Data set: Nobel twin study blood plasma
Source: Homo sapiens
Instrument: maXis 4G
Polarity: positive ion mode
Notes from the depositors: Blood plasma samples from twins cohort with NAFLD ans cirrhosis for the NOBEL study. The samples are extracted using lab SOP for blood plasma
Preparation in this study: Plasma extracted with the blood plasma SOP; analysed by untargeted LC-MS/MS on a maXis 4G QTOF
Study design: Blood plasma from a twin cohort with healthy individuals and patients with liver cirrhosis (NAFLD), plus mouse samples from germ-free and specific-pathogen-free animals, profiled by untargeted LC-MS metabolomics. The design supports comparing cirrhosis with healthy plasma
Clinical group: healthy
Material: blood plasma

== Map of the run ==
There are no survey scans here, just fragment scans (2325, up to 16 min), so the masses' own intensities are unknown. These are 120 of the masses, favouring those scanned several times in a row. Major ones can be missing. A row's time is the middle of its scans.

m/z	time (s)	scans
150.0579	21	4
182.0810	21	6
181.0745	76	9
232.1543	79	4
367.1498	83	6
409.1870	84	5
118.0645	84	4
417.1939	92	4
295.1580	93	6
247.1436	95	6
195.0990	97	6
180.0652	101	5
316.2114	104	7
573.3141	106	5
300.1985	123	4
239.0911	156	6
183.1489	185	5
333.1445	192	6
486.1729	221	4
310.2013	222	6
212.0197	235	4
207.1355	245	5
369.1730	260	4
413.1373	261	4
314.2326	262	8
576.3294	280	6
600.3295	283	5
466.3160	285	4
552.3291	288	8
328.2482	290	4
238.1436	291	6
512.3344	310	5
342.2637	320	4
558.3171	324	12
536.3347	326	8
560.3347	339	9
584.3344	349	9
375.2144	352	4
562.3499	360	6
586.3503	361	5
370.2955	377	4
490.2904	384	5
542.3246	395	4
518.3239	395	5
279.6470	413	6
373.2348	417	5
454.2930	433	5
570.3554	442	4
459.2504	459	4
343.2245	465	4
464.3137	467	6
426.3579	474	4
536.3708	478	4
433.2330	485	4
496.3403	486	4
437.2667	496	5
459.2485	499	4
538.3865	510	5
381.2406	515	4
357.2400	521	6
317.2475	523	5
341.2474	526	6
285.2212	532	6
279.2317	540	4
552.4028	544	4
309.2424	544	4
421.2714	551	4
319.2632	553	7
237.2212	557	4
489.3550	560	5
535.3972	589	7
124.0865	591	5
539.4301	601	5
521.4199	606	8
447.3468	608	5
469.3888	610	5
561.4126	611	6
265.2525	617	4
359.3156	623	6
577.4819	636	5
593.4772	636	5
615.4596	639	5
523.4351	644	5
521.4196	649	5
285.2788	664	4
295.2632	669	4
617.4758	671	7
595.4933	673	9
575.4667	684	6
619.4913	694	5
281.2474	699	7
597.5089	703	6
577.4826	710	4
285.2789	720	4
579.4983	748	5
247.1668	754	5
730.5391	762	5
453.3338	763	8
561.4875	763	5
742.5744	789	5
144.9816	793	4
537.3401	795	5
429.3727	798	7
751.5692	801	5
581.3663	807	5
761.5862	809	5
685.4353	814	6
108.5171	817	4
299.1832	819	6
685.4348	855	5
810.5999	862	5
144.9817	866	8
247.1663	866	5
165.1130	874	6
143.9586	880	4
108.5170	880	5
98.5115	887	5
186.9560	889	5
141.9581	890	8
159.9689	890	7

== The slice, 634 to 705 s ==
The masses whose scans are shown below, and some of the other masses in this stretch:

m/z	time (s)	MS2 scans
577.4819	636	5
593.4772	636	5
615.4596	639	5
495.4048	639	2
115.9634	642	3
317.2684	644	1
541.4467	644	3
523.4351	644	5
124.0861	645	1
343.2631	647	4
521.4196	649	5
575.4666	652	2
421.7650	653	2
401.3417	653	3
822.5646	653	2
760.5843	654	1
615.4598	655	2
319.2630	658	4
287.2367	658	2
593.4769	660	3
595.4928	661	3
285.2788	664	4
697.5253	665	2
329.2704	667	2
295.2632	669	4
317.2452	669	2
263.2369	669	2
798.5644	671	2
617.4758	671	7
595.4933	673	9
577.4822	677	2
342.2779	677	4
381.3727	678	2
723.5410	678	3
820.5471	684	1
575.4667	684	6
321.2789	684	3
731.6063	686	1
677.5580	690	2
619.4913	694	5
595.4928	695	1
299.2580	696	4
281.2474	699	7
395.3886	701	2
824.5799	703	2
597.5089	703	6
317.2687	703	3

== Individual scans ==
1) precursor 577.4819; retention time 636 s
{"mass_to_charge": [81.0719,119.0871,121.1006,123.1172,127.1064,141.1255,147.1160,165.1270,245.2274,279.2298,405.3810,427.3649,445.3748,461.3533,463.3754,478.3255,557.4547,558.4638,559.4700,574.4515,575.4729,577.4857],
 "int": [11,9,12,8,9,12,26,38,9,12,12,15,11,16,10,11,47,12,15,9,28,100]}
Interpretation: Neutral losses: H2O to 559.4700. By mass alone: 165.1270 C11H17O+, 147.1160 C11H15+, 121.1006 C9H13+. No confident formula. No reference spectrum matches.

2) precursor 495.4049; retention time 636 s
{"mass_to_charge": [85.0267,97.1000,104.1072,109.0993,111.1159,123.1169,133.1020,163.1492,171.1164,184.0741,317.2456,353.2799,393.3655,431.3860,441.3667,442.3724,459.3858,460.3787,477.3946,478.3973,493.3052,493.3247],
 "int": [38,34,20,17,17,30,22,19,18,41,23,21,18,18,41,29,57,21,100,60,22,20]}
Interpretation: By mass alone: 171.1164 C13H15+. No confident formula. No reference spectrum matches.

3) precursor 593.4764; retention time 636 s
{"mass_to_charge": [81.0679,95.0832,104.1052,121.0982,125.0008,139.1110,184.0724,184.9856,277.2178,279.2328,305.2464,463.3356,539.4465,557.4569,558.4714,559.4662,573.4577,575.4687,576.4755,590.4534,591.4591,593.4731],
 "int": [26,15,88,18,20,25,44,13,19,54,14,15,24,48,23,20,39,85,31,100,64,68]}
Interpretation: By mass alone: 139.1110 C9H15O+. No confident formula. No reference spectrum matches.

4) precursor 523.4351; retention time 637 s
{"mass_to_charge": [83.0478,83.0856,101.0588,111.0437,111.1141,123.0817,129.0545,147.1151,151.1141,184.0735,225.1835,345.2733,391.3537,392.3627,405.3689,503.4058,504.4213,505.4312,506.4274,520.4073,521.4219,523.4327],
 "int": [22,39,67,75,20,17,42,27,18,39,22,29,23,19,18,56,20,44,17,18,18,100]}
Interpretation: By mass alone: 129.0545 C6H9O3+, 111.0437 C6H7O2+, 101.0588 C5H9O2+, 83.0856 C6H11+. No confident formula. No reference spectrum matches.

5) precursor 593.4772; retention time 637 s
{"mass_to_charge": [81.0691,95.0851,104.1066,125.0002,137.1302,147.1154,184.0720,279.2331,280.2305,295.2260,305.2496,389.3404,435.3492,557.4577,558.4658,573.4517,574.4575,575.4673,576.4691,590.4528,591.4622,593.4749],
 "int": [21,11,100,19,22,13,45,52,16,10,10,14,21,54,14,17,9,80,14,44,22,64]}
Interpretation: By mass alone: 104.1066 C5H14NO+, 95.0851 C7H11+, 81.0691 C6H9+. Commonly read as 104.1066 (choline), though other structures fit. No confident formula. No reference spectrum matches.

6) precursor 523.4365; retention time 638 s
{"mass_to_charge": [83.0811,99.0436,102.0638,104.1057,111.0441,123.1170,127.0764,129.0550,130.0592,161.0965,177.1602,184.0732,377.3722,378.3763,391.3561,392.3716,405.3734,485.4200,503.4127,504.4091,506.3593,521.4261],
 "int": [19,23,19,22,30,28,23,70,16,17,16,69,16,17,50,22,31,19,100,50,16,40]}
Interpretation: By mass alone: 111.0441 C6H7O2+, 99.0436 C5H7O2+. No confident formula. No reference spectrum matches.

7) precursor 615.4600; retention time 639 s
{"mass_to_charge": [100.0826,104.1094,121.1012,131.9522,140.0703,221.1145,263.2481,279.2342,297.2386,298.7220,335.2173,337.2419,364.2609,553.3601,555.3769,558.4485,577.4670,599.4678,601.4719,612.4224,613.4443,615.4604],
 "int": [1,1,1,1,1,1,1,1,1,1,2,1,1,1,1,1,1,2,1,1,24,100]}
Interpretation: Best ion formula, uncertain: C36H64NaO6+. A better scan would help confirm this.

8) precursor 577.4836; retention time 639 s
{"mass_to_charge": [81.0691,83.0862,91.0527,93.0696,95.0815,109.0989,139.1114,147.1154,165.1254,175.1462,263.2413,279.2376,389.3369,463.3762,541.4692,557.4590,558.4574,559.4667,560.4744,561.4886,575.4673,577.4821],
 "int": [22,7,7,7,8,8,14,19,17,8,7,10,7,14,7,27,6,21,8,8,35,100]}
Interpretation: Best ion formula, uncertain: C36H65O5+. A better scan would help confirm this.

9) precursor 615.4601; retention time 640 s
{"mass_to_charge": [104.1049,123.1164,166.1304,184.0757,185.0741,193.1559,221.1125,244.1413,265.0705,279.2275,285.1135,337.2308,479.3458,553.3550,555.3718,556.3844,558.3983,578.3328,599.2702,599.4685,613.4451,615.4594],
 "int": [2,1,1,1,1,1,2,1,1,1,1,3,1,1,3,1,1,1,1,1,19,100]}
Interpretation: Best ion formula, uncertain: C36H64NaO6+. A better scan would help confirm this.

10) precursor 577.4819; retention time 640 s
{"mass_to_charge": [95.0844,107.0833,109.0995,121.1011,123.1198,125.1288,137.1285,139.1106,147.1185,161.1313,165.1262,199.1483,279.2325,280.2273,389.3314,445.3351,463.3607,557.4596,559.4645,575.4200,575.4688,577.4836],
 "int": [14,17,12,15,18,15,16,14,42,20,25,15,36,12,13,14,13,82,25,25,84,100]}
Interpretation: Best ion formula, uncertain: C36H65O5+. A better scan would help confirm this.

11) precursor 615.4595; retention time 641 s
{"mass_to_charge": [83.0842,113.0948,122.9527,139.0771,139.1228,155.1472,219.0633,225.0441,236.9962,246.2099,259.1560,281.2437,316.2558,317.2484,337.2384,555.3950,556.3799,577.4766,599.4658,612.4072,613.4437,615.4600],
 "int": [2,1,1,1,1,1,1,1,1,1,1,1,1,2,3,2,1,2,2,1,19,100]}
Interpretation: Best ion formula, uncertain: C36H64NaO6+. A better scan would help confirm this.

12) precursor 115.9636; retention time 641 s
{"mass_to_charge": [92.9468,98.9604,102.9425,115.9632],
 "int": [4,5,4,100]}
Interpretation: Reads as inorganic or metal-containing ion. A better scan would help confirm this. (p = 0.78)

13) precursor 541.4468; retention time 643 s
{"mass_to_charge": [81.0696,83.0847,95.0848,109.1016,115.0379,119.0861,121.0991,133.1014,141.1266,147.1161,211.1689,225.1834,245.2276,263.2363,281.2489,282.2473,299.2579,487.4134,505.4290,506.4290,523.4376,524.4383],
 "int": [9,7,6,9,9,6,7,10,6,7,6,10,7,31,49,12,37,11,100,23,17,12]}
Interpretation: Likely formula C32H60O6 ([M+H]+, ion C32H61O6+).

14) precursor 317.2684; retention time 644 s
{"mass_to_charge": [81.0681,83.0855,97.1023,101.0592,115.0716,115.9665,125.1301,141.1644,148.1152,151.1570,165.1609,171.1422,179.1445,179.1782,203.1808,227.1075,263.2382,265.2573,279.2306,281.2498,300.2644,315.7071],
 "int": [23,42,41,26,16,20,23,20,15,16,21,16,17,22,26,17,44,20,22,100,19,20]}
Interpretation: Best ion formula, uncertain: C18H37O4+. Much of the strong signal is not assigned to this ion.

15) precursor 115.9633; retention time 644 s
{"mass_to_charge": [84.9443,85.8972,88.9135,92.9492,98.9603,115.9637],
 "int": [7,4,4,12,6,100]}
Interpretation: Reads as inorganic or metal-containing ion. (p = 0.65)

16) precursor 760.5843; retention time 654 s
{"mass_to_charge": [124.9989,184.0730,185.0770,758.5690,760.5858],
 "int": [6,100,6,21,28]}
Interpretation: Lipid: PC 34:1 (C42H82NO8P, [M+H]+).
Fragment ions: 124.9989 = C2H6O4P+; 184.0730 = C5H15NO4P+; 760.5858 = C42H83NO8P+ (precursor)

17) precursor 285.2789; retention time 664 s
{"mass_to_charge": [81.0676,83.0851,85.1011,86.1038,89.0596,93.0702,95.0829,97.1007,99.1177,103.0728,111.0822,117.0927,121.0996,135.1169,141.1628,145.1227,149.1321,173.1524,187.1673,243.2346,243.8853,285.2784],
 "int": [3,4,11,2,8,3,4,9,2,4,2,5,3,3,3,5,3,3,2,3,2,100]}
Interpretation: Ion formula C18H37O2+; adduct and structure open. (p = 0.99).
Fragment ions: 83.0851 = C6H11+; 85.1011 = C6H13+; 93.0702 = C7H9+; 97.1007 = C7H13+; 135.1169 = C10H15+; 141.1628 = C10H21+; 145.1227 = C8H17O2+; 149.1321 = C11H17+; 173.1524 = C10H21O2+; 285.2784 = C18H37O2+ (precursor)

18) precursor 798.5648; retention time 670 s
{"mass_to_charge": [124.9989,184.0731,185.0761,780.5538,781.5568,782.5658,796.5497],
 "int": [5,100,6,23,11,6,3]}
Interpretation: [M+H]+ of PC 36:4;O, C44H80NO9P. (p = 0.94).
Fragment ions: 124.9989 = C2H6O4P+; 184.0731 = C5H15NO4P+

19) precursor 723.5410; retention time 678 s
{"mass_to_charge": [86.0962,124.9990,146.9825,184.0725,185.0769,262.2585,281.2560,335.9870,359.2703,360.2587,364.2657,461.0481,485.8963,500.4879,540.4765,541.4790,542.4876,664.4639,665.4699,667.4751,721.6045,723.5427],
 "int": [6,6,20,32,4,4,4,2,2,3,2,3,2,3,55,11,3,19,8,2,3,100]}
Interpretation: Likely formula C39H77N2O6P ([M+Na]+, ion C39H77N2NaO6P+). (p = 0.93).
Fragment ions: 86.0962 = C5H12N+; 281.2560 = C15H34N2NaO+; 540.4765 = C36H62NO2+; 542.4876 = C34H65NNaO2+; 664.4639 = C36H68NNaO6P+ (C3H9N lost); 723.5427 = C39H77N2NaO6P+ (precursor)

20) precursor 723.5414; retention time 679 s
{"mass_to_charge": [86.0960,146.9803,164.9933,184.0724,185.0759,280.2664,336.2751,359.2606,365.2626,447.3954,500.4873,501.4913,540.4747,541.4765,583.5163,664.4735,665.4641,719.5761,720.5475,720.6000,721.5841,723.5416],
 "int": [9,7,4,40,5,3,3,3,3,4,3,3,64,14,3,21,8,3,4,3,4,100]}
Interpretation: Likely formula C39H77N2O6P ([M+Na]+, ion C39H77N2NaO6P+). (p = 0.91). Likely class: Sphingolipids.
Fragment ions: 86.0960 = C5H12N+; 447.3954 = C26H56O3P+; 723.5416 = C39H77N2NaO6P+ (precursor)

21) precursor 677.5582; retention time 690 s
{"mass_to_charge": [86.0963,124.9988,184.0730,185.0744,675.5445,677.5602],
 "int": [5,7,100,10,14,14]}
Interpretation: Level 3: SM 32:0;O2 | C37H77N2O6P | [M+H]+.
Fragment ions: 86.0963 = C5H12N+; 124.9988 = C2H6O4P+; 184.0730 = C5H15NO4P+; 677.5602 = C37H78N2O6P+ (precursor)

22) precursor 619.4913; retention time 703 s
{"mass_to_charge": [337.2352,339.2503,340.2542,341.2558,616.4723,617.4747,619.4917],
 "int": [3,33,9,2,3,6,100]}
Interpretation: Best ion formula, uncertain: C36H68NaO6+. A better scan would help confirm this. (p = 0.74).
Fragment ions: 337.2352 = C20H33O4+; 339.2503 = C18H36NaO4+; 619.4917 = C36H68NaO6+ (precursor)

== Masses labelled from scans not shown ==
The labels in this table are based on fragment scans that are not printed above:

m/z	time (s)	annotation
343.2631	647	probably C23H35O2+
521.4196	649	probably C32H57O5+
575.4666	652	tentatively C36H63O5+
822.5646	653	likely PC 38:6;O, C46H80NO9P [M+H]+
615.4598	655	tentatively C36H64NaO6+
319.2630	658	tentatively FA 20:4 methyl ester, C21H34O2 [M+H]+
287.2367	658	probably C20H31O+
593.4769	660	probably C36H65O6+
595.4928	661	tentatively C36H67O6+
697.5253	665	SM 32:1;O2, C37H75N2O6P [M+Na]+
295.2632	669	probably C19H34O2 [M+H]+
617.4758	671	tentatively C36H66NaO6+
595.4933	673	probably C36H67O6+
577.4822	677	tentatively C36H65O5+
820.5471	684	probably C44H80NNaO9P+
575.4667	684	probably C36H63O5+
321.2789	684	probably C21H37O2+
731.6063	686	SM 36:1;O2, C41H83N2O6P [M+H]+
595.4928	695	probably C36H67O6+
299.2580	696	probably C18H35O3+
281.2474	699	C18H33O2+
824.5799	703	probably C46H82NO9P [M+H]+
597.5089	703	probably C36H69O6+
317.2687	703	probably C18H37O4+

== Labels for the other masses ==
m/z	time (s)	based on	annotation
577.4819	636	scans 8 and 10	tentatively C36H65O5+
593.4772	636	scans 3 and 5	unknown
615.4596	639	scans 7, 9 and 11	tentatively C36H64NaO6+
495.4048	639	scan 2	unknown
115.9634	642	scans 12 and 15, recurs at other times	probably an inorganic or metal-containing ion (perhaps background, or a peak's tail)
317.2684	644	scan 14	tentatively C18H37O4+ (the spectrum may be mixed)
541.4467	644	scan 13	probably C32H60O6 [M+H]+
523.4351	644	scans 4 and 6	unknown
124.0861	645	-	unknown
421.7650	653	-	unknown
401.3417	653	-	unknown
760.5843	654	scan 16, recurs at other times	PC 34:1, C42H82NO8P [M+H]+ (perhaps background, or a peak's tail)
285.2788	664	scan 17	C18H37O2+
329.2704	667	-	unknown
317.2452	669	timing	probably [M+Na]+ of the molecule that gives 295.2632 (C19H34O2)
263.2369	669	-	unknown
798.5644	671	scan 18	PC 36:4;O, C44H80NO9P [M+H]+
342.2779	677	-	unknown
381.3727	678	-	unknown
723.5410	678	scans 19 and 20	probably C39H77N2O6P [M+Na]+
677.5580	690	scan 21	SM 32:0;O2, C37H77N2O6P [M+H]+
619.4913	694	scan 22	tentatively C36H68NaO6+
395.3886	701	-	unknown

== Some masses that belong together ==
- At 669 s, 2 masses probably come from one molecule, C19H34O2: 295.2632 [M+H]+ and 317.2452 [M+Na]+.